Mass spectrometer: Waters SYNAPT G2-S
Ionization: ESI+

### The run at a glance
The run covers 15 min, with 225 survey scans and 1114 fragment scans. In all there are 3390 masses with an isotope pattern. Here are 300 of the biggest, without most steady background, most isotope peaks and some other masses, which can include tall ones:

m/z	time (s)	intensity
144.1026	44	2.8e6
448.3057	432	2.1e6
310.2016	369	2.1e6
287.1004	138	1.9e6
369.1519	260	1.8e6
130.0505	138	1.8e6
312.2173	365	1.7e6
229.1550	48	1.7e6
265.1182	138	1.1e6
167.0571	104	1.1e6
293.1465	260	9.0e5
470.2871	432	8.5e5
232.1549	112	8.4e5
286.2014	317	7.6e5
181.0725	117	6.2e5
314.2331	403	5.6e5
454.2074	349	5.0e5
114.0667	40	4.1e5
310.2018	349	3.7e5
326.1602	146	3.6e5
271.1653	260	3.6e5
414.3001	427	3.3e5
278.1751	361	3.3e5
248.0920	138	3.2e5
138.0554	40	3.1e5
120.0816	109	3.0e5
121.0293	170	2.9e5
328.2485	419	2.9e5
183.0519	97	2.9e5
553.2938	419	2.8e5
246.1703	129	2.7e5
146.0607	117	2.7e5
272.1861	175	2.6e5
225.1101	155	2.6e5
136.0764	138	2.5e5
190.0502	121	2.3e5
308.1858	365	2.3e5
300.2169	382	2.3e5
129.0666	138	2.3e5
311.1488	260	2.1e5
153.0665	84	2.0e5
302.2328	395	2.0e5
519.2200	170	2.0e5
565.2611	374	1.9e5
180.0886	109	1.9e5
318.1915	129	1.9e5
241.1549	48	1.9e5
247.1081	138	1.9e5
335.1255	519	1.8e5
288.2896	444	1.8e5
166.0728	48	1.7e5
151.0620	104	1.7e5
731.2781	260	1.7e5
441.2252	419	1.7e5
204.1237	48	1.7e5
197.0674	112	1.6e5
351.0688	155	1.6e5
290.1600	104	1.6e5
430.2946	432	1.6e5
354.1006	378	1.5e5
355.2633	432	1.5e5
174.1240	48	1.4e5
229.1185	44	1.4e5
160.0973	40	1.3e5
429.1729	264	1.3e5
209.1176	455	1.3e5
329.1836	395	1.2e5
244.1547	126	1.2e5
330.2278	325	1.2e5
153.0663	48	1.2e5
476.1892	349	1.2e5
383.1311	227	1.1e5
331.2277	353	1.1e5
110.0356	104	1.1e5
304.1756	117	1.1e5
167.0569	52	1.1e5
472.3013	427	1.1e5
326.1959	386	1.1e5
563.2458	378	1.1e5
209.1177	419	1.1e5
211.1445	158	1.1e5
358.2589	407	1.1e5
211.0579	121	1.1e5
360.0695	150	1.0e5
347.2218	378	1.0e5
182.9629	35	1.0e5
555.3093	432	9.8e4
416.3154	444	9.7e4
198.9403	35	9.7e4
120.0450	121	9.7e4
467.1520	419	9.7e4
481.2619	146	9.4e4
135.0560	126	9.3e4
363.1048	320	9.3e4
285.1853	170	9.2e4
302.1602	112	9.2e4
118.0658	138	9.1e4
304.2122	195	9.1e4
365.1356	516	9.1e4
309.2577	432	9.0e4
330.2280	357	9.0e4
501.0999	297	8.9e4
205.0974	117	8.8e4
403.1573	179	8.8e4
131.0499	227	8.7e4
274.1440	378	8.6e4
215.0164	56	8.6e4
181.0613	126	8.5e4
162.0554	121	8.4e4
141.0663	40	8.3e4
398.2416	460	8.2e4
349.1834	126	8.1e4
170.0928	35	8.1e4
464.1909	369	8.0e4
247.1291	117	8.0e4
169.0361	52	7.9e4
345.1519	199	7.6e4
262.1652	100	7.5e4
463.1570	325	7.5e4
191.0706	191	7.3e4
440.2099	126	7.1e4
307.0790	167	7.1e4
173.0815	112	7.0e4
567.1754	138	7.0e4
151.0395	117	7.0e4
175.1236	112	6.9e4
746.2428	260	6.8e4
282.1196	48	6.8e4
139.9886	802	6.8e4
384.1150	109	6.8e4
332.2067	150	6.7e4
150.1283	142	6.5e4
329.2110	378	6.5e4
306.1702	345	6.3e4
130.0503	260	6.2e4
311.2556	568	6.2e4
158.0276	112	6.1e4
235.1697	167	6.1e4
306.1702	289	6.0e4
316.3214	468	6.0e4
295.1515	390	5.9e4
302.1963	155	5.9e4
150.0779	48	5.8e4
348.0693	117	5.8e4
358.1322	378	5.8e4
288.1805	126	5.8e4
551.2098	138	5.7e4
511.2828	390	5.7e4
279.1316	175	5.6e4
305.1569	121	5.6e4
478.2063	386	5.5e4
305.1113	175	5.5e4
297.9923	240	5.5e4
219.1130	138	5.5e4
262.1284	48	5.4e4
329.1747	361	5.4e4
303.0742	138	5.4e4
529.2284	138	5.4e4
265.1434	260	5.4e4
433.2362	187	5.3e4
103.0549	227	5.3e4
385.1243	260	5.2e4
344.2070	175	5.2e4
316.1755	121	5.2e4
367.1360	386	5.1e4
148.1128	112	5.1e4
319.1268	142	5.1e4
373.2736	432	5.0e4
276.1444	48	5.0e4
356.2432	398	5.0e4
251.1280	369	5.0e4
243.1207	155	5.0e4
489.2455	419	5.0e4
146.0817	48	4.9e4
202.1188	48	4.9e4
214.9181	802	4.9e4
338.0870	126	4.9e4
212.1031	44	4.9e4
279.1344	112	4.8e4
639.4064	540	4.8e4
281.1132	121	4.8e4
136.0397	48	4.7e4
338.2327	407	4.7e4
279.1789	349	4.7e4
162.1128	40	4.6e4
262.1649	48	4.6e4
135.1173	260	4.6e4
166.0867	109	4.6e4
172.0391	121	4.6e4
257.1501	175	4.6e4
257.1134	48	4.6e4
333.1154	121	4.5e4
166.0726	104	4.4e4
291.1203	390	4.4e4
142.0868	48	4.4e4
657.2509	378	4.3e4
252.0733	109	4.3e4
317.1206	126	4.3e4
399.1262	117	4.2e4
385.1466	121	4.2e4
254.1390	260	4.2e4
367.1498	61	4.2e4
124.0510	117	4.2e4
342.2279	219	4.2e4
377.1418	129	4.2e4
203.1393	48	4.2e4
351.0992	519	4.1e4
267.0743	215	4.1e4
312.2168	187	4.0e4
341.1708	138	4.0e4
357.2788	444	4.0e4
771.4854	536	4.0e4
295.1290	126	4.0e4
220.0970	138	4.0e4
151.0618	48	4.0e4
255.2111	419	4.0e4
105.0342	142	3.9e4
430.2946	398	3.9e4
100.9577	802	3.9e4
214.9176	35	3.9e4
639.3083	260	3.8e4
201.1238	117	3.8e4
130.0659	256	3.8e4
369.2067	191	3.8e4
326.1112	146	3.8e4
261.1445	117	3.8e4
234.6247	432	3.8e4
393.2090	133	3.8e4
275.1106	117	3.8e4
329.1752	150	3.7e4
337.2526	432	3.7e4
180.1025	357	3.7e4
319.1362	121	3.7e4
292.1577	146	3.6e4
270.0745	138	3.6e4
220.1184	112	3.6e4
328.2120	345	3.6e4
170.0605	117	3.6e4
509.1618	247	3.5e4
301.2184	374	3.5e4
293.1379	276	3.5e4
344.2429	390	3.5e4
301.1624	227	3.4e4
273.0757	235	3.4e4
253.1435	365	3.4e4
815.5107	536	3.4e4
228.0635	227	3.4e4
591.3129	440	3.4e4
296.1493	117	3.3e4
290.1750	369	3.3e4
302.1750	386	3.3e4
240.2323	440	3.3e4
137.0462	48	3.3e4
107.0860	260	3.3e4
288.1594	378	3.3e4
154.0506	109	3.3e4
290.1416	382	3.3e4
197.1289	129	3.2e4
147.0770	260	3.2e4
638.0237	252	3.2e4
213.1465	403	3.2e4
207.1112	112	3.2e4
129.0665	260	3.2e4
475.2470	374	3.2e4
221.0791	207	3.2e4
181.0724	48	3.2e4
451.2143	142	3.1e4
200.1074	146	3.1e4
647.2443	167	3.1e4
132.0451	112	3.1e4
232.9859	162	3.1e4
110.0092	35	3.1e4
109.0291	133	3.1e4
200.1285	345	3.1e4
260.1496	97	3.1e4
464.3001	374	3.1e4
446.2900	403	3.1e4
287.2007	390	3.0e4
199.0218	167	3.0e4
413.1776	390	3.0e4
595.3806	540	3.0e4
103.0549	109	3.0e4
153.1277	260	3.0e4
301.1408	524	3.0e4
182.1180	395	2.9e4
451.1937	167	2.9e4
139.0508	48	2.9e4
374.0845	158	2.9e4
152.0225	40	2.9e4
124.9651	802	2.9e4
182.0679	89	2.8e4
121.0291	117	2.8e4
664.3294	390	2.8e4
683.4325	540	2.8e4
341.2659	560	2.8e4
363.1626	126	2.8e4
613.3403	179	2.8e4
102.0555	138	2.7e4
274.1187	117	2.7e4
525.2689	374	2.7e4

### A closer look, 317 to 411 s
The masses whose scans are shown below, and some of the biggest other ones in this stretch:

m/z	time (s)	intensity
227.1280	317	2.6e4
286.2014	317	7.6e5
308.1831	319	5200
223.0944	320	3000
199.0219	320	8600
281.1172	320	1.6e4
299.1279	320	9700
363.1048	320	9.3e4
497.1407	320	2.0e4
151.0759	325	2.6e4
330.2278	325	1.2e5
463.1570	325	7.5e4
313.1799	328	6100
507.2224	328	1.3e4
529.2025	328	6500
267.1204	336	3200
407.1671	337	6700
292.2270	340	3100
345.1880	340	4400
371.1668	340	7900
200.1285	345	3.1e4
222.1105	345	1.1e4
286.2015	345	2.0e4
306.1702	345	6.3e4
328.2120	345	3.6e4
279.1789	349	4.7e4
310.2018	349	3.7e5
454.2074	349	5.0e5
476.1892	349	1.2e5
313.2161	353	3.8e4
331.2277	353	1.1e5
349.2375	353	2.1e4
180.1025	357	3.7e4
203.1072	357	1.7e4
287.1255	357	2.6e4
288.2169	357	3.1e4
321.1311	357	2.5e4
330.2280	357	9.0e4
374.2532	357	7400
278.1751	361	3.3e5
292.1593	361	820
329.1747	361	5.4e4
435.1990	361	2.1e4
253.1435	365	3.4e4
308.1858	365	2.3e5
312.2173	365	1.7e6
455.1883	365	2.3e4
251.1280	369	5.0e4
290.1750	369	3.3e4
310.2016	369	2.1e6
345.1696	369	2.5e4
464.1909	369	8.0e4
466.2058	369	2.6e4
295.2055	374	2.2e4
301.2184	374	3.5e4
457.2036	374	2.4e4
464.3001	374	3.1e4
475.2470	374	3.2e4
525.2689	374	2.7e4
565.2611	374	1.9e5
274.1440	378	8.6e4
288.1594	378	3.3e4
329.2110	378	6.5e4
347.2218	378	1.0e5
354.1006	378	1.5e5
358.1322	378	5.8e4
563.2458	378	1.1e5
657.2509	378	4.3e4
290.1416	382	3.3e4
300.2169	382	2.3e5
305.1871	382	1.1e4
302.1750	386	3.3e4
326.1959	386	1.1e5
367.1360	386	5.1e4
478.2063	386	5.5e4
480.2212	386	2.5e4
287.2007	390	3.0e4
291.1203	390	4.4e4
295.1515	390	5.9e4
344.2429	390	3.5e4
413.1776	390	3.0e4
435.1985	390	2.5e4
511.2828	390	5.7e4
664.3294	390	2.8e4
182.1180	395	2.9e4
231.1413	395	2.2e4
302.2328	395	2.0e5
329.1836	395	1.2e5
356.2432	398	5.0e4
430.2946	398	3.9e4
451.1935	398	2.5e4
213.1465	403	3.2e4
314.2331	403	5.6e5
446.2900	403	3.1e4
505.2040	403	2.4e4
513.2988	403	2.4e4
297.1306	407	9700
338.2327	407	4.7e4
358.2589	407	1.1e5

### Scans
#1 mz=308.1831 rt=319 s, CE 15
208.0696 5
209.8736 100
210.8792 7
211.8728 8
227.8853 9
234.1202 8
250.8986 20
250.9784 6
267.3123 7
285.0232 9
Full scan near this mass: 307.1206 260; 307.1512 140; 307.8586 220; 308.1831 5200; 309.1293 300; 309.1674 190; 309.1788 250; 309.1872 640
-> Tentative composition C15H27NNaO4+. This ion alone may not settle the call. Some main peaks are unassigned, so the spectrum may be mixed.

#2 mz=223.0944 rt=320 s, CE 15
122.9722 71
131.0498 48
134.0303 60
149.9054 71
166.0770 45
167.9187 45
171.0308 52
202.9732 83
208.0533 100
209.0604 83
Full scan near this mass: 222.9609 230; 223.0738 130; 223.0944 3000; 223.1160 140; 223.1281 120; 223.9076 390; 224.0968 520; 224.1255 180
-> Tentative composition C12H15O4+. A better scan would help confirm this. Some main peaks are unassigned, so the spectrum may be mixed.

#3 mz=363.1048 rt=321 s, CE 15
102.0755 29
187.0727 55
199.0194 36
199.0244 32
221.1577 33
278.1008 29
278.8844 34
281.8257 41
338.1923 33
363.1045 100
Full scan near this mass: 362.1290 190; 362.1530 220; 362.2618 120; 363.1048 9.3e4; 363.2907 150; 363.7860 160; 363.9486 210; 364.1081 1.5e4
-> Tentative composition C16H20NaO8+. Some main peaks are unassigned, so the spectrum may be mixed.

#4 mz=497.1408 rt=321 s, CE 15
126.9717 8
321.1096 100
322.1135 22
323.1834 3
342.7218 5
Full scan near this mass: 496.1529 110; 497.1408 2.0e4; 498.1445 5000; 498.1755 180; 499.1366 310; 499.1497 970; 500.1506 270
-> Tentative composition C24H26NaO10+. A better scan would help confirm this. (p = 0.77).
Fragment ions:
321.1096 C18H18NaO4+

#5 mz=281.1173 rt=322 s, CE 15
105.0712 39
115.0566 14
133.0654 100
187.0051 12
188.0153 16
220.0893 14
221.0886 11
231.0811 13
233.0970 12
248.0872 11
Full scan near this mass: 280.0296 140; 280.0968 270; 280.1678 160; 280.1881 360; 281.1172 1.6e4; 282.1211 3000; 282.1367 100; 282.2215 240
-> Tentative composition C18H17O3+. (p = 0.87).
Fragment ions:
233.0970 C17H13O+ (CH4O2 lost)
231.0811 C17H11O+
133.0654 C9H9O+
105.0712 C8H9+

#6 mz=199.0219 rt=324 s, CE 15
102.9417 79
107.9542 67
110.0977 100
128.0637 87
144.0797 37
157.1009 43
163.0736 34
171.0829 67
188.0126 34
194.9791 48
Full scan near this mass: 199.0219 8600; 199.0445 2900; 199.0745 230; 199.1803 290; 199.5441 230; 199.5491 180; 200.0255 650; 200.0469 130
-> Unassigned.

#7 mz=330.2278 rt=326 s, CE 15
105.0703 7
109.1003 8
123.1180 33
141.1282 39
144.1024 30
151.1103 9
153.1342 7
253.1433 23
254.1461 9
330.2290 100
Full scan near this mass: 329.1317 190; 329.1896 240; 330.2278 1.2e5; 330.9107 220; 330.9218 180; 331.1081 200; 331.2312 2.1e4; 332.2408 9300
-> Tentative composition C17H32NO5+. (p = 0.78).
Fragment ions:
330.2290 C17H32NO5+ (precursor)
253.1433 C14H21O4+
144.1024 C7H14NO2+
141.1282 C9H17O+
123.1180 C9H15+
109.1003 C8H13+
105.0703 C8H9+

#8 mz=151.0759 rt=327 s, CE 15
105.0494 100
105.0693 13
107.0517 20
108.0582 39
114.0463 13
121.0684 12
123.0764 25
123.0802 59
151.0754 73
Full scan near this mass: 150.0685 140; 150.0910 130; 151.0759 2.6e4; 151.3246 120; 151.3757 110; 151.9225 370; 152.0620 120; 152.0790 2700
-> Ion formula C9H11O2+; adduct and structure open. A better scan would help confirm this.

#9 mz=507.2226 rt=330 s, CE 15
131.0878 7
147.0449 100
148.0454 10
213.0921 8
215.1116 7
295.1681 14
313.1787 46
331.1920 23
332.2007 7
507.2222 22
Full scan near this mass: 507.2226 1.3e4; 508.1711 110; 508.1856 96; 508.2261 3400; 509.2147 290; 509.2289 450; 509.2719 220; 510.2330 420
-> Tentative composition C26H35O10+. This ion alone may not settle the call. (p = 0.61).
Fragment ions:
507.2222 C26H35O10+ (precursor)
331.1920 C20H27O4+
313.1787 C20H25O3+
295.1681 C20H23O2+
213.0921 C14H13O2+
147.0449 C9H7O2+

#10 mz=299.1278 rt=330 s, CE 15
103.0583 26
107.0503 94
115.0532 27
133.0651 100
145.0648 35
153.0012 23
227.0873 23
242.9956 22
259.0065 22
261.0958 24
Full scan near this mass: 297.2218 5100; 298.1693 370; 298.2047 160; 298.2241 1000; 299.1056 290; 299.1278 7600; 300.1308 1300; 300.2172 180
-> [M+H]+ of C18H18O4; best candidate, uncertain: Enterolactone, O=C1OCC(Cc2cccc(O)c2)C1Cc1cccc(O)c1. Some main peaks are unassigned, so the spectrum may be mixed.

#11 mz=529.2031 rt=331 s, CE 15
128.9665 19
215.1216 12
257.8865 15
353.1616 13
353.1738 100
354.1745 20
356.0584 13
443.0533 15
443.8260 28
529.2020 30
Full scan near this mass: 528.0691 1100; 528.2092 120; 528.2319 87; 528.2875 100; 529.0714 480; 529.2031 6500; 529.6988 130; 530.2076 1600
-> Tentative composition C26H34NaO10+. A better scan would help confirm this.

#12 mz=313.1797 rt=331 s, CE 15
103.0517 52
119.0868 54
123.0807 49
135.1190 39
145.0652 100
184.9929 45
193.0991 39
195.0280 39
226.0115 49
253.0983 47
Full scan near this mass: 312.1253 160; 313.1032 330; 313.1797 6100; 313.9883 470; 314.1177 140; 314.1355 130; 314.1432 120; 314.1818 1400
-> Appears at about the same time as scan 9, which has this ion among its fragments, so it may be a piece broken off in the ion source. Without that clue: Tentative composition C20H25O3+. Some main peaks are unassigned, so the spectrum may be mixed.

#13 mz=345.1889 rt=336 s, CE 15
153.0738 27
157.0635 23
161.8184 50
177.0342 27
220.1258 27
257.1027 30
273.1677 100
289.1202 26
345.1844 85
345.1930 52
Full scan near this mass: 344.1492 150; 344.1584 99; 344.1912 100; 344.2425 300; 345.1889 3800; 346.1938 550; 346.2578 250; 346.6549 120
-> Ion formula C15H30NaO7+; adduct and structure open. A better scan would help confirm this. Some main peaks are unassigned, so the spectrum may be mixed.

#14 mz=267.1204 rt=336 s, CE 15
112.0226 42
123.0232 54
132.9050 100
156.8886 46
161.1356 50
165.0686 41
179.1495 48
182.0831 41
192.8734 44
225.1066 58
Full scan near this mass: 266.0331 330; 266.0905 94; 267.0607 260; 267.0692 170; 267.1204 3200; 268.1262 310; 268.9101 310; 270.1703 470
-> Tentative composition C14H19O5+. A better scan would help confirm this. Some main peaks are unassigned, so the spectrum may be mixed.

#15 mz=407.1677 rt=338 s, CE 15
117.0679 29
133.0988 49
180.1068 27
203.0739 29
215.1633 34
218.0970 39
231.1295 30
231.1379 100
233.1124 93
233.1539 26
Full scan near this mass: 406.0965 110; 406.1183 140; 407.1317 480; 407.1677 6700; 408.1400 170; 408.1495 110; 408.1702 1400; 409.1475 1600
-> Tentative composition C19H28NaO8+. This ion alone may not settle the call. Some main peaks are unassigned, so the spectrum may be mixed.

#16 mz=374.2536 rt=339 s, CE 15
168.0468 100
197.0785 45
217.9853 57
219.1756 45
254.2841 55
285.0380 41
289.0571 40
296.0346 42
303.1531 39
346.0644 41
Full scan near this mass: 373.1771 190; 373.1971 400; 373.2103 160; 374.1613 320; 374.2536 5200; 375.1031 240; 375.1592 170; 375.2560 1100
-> Tentative composition C19H36NO6+. A better scan would help confirm this. Some main peaks are unassigned, so the spectrum may be mixed.

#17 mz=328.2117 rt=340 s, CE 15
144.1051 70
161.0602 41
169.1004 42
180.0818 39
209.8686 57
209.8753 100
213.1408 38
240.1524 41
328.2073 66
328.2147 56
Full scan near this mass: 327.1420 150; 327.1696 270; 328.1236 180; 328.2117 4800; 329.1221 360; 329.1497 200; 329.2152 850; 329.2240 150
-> Ion formula C17H30NO5+; adduct and structure open. This ion alone may not settle the call. Some main peaks are unassigned, so the spectrum may be mixed.

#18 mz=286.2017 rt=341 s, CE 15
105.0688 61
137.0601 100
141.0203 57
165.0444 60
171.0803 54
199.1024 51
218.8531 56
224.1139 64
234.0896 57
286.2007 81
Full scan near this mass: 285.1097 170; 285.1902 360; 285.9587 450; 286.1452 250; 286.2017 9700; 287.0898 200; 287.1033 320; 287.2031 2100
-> Tentative composition C15H28NO4+. A better scan would help confirm this. Some main peaks are unassigned, so the spectrum may be mixed.

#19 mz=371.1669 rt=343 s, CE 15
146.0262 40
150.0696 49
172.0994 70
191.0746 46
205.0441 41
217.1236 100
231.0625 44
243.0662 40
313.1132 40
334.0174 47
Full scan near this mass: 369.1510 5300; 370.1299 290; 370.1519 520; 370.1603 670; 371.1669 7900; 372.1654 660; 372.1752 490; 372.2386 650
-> Ion formula C16H28NaO8+; adduct and structure open. A better scan would help confirm this. Some main peaks are unassigned, so the spectrum may be mixed.

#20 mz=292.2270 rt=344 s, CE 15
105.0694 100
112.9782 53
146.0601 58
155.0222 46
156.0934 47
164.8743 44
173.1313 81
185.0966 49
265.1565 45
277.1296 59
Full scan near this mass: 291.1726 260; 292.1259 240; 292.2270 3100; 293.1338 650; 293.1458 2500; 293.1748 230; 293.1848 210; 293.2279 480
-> Tentative composition C18H30NO2+. Some main peaks are unassigned, so the spectrum may be mixed.

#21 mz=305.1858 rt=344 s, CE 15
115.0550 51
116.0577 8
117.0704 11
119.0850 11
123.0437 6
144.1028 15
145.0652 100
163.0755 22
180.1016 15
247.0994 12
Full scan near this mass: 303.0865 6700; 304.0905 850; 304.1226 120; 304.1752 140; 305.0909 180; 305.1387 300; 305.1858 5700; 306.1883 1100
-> Tentative composition C17H25N2O3+. (p = 0.68).
Fragment ions:
180.1016 C10H14NO2+
163.0755 C10H11O2+
145.0652 C10H9O+
144.1028 C7H14NO2+
123.0437 C7H7O2+
119.0850 C9H11+
117.0704 C9H9+
115.0550 C9H7+

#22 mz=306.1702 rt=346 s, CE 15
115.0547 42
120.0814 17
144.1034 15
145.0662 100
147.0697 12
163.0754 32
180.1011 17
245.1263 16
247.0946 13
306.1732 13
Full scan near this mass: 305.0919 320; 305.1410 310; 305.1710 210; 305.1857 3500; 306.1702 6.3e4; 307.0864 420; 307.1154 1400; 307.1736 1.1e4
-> Tentative composition C17H24NO4+. (p = 0.83).
Fragment ions:
306.1732 C17H24NO4+ (precursor)
247.0946 C14H15O4+ (C3H9N lost)
180.1011 C10H14NO2+
163.0754 C10H11O2+
145.0662 C10H9O+
144.1034 C7H14NO2+
120.0814 C8H10N+
115.0547 C9H7+

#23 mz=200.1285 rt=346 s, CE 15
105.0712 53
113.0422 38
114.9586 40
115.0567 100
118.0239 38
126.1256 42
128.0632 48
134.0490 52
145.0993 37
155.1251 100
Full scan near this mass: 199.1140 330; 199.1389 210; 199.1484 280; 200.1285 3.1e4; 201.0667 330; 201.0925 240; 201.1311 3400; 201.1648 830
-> Tentative composition C10H18NO3+. A better scan would help confirm this. Some main peaks are unassigned, so the spectrum may be mixed.

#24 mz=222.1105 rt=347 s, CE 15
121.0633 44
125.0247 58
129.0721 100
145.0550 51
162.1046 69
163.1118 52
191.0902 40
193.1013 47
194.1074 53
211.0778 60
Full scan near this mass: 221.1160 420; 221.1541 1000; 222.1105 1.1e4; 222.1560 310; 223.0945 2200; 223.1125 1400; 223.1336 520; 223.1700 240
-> Tentative composition C10H17NNaO3+. This ion alone may not settle the call. Some main peaks are unassigned, so the spectrum may be mixed.

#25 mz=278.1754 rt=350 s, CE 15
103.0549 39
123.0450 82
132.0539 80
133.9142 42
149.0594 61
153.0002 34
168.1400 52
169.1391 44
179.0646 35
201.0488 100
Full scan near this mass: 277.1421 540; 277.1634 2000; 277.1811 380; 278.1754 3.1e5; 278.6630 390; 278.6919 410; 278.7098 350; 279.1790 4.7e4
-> Tentative composition C16H24NO3+. Some main peaks are unassigned, so the spectrum may be mixed.

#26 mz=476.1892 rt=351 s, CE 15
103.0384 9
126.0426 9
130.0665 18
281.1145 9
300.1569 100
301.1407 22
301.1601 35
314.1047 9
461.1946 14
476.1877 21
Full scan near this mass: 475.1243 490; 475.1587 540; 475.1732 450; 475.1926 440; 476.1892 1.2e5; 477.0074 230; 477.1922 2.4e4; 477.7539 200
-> C22H31NNaO9+; most likely C22H31NO9 as [M+Na]+. No structure assigned. This ion alone may not settle the call. (p = 0.89).
Fragment ions:
476.1877 C22H31NNaO9+ (precursor)
301.1407 C16H22NaO4+
300.1569 C16H23NNaO3+
281.1145 C16H18NaO3+
130.0665 C9H8N+
103.0384 C4H7O3+

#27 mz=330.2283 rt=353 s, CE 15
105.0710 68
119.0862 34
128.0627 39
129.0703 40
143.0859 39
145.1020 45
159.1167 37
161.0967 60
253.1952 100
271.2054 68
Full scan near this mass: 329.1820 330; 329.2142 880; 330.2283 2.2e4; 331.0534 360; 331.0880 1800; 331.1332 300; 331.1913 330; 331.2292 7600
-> Tentative composition C17H32NO5+. A better scan would help confirm this. (p = 0.90).
Fragment ions:
161.0967 C11H13O+
159.1167 C12H15+
145.1020 C11H13+
143.0859 C11H11+
129.0703 C10H9+
119.0862 C9H11+
105.0710 C8H9+

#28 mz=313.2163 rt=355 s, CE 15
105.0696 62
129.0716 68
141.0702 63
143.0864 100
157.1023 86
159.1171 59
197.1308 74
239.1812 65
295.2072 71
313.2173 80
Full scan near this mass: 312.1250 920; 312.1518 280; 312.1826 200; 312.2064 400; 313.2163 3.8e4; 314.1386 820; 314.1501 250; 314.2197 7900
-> C21H29O2+; most likely C21H32O4 as [M+H-2H2O]+. No structure assigned. (p = 0.71).
Candidates for C21H32O4 [M+H-2H2O]+, with the chance of each:
0.47 17alpha,21-Dihydroxypregnenolone, CC12CCC(O)CC1=CCC1C2CCC2(C)C1CCC2(O)C(=O)CO
0.11 CC12CC=CCC1CCC1C2C(O)CC2(C)C1CCC2(O)C(=O)CO
0.04 CC(=O)C1(O)CCC2C3CC=C4CC(O)CCC4(C)C3CCC21CO (in silico)
0.03 CC12CCC(O)CC1=CCC1C2CCC2(C)C1CC(O)C2C(=O)CO
0.35 something else
Fragment ions:
313.2173 C21H29O2+ (precursor)
295.2072 C21H27O+ (H2O lost)
239.1812 C18H23+ (C3H6O2 lost)
159.1171 C12H15+
157.1023 C12H13+
143.0864 C11H11+
141.0702 C11H9+
105.0696 C8H9+

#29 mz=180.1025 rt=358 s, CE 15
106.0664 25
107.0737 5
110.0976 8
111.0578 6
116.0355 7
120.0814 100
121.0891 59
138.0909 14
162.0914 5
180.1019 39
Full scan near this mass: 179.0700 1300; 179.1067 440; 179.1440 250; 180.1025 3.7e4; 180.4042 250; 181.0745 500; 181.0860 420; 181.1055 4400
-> C10H14NO2+; most likely C10H13NO2 as [M+H]+. No structure assigned. (p = 0.77). Likely class: Pyridines and derivatives.
Fragment ions:
180.1019 C10H14NO2+ (precursor)
162.0914 C10H12NO+ (H2O lost)
138.0909 C8H12NO+ (C2H2O lost)
120.0814 C8H10N+ (C2H4O2 lost)
110.0976 C7H12N+ (C3H2O2 lost)
106.0664 C7H8N+ (C3H6O2 lost)

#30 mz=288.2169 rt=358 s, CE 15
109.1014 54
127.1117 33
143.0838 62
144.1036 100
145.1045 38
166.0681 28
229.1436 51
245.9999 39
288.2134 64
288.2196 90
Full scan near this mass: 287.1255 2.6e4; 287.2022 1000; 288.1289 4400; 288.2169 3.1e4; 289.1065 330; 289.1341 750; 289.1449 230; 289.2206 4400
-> Tentative composition C15H30NO4+. Some main peaks are unassigned, so the spectrum may be mixed.

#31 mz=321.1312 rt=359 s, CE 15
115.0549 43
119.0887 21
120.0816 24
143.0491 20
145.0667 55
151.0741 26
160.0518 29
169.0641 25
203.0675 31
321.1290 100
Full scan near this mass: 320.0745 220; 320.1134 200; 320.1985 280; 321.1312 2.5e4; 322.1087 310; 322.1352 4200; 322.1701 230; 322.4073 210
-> Small ions: 120.0816 C8H10N+, 115.0549 C9H7+.

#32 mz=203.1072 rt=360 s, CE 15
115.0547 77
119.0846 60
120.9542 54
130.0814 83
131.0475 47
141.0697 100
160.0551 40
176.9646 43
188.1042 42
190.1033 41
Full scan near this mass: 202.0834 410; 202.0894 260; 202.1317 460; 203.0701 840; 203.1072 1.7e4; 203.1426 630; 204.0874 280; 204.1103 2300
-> Tentative composition C13H15O2+. Some main peaks are unassigned, so the spectrum may be mixed.

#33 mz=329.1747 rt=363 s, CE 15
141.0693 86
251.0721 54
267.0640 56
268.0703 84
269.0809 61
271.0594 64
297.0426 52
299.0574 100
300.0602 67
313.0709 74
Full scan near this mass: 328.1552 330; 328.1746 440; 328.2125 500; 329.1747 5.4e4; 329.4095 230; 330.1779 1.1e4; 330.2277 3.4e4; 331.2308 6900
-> Tentative composition C20H25O4+. Some main peaks are unassigned, so the spectrum may be mixed.

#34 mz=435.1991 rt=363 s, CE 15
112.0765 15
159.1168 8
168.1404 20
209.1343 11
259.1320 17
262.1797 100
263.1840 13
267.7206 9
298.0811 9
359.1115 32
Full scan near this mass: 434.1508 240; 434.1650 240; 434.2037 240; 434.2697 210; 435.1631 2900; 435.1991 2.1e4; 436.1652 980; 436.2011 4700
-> Small ions: 159.1168 C12H15+.

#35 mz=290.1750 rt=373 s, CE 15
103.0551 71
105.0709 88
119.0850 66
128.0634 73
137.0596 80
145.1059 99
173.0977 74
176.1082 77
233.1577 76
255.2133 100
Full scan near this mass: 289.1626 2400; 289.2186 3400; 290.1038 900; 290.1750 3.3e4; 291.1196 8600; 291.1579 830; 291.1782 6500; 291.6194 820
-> Tentative composition C17H24NO3+.

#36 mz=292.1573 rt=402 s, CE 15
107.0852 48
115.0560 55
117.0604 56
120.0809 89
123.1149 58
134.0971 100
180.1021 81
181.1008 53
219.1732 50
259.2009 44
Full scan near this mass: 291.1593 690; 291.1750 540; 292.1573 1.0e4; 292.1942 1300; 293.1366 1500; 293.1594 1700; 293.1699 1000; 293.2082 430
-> Formula candidates: C13H26NO4S+ 0.20. Small ions: 134.0971 C9H12N+, 120.0809 C8H10N+.

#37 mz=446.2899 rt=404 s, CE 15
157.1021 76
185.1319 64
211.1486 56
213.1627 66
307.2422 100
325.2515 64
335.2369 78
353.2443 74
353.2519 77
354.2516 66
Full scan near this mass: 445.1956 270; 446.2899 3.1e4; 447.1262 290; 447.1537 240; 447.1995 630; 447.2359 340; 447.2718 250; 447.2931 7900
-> Tentative composition C26H40NO5+. (p = 0.50).
Fragment ions:
335.2369 C24H31O+
325.2515 C23H33O+
307.2422 C23H31+
213.1627 C16H21+
211.1486 C16H19+
185.1319 C14H17+
157.1021 C12H13+

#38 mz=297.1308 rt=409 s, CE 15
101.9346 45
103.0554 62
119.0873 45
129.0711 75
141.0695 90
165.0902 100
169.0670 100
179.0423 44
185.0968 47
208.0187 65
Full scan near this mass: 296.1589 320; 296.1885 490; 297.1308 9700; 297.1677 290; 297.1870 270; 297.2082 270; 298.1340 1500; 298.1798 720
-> Mass differences fit C5H8O4 to 165.0902. Small ions: 129.0711 C10H9+, 103.0554 C8H7+.

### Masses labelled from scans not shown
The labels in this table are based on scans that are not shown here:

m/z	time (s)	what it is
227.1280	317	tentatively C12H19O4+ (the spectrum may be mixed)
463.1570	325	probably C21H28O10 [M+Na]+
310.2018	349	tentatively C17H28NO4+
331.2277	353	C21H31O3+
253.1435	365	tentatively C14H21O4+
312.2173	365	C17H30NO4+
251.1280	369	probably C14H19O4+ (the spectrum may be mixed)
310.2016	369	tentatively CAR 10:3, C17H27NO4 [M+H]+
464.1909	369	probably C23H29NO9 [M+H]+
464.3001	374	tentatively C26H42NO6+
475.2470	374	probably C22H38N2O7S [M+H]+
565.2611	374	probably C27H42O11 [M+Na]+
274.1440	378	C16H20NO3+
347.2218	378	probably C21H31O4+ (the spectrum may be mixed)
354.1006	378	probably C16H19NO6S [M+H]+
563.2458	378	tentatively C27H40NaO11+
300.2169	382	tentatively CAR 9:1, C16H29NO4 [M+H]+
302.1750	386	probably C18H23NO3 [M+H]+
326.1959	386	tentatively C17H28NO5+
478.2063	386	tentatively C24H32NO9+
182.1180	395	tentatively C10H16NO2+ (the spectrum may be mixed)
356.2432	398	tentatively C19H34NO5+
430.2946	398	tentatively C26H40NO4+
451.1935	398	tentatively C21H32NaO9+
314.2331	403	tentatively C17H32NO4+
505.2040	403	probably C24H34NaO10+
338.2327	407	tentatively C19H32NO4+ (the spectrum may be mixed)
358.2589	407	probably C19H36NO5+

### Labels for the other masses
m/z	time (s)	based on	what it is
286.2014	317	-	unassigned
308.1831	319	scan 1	tentatively C15H27NNaO4+ (the spectrum may be mixed)
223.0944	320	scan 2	tentatively C12H15O4+ (the spectrum may be mixed)
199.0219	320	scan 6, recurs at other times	unassigned (perhaps background, or a peak's tail)
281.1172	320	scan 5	tentatively C18H17O3+
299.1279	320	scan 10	tentatively Enterolactone, C18H18O4 [M+H]+ (the spectrum may be mixed)
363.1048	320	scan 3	tentatively C16H20NaO8+ (the spectrum may be mixed)
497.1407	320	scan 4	tentatively C24H26NaO10+
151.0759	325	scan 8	probably C9H11O2+
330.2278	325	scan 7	tentatively C17H32NO5+
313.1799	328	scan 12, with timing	C20H25O3+, probably an in-source fragment of the molecule that gives 507.2224 (tentatively C26H35O10+)
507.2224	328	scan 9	tentatively C26H35O10+
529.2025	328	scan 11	tentatively C26H34NaO10+
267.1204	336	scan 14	tentatively C14H19O5+ (the spectrum may be mixed)
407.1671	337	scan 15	tentatively C19H28NaO8+ (the spectrum may be mixed)
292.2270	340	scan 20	tentatively C18H30NO2+ (the spectrum may be mixed)
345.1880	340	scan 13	probably C15H30NaO7+ (the spectrum may be mixed)
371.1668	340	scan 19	probably C16H28NaO8+ (the spectrum may be mixed)
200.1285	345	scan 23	tentatively C10H18NO3+ (the spectrum may be mixed)
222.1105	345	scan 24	tentatively C10H17NNaO3+ (the spectrum may be mixed)
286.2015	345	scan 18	tentatively C15H28NO4+ (the spectrum may be mixed)
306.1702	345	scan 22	tentatively C17H24NO4+
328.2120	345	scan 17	probably C17H30NO5+ (the spectrum may be mixed)
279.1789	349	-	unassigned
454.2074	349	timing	probably [M+H]+ of the molecule that gives 476.1892 (C22H31NO9)
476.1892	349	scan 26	probably C22H31NO9 [M+Na]+
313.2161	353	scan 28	probably C21H32O4 [M+H-2H2O]+
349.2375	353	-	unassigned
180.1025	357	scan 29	probably C10H13NO2 [M+H]+
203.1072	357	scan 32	tentatively C13H15O2+ (the spectrum may be mixed)
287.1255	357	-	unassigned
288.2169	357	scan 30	tentatively C15H30NO4+ (the spectrum may be mixed)
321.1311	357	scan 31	unassigned
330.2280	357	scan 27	tentatively C17H32NO5+
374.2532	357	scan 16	tentatively C19H36NO6+ (the spectrum may be mixed)
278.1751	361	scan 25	tentatively C16H24NO3+ (the spectrum may be mixed)
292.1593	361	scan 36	unassigned
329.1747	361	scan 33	tentatively C20H25O4+ (the spectrum may be mixed)
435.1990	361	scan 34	unassigned
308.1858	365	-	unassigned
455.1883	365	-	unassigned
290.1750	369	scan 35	tentatively C17H24NO3+
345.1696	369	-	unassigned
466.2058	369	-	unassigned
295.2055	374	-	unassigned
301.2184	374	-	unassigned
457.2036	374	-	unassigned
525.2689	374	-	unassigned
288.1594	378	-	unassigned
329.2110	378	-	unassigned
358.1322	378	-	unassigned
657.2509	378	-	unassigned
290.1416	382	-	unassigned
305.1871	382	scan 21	tentatively C17H25N2O3+
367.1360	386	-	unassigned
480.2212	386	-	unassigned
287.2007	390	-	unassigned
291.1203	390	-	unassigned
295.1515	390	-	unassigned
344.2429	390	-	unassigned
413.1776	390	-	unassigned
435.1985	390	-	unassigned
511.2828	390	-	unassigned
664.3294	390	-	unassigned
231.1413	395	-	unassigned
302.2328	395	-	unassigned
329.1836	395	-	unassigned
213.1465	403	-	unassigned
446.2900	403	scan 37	tentatively C26H40NO5+
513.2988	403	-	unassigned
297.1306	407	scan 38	unassigned

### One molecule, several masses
- At 349 s, 2 masses probably come from one molecule, C22H31NO9: 476.1892 [M+Na]+ and 454.2074 [M+H]+.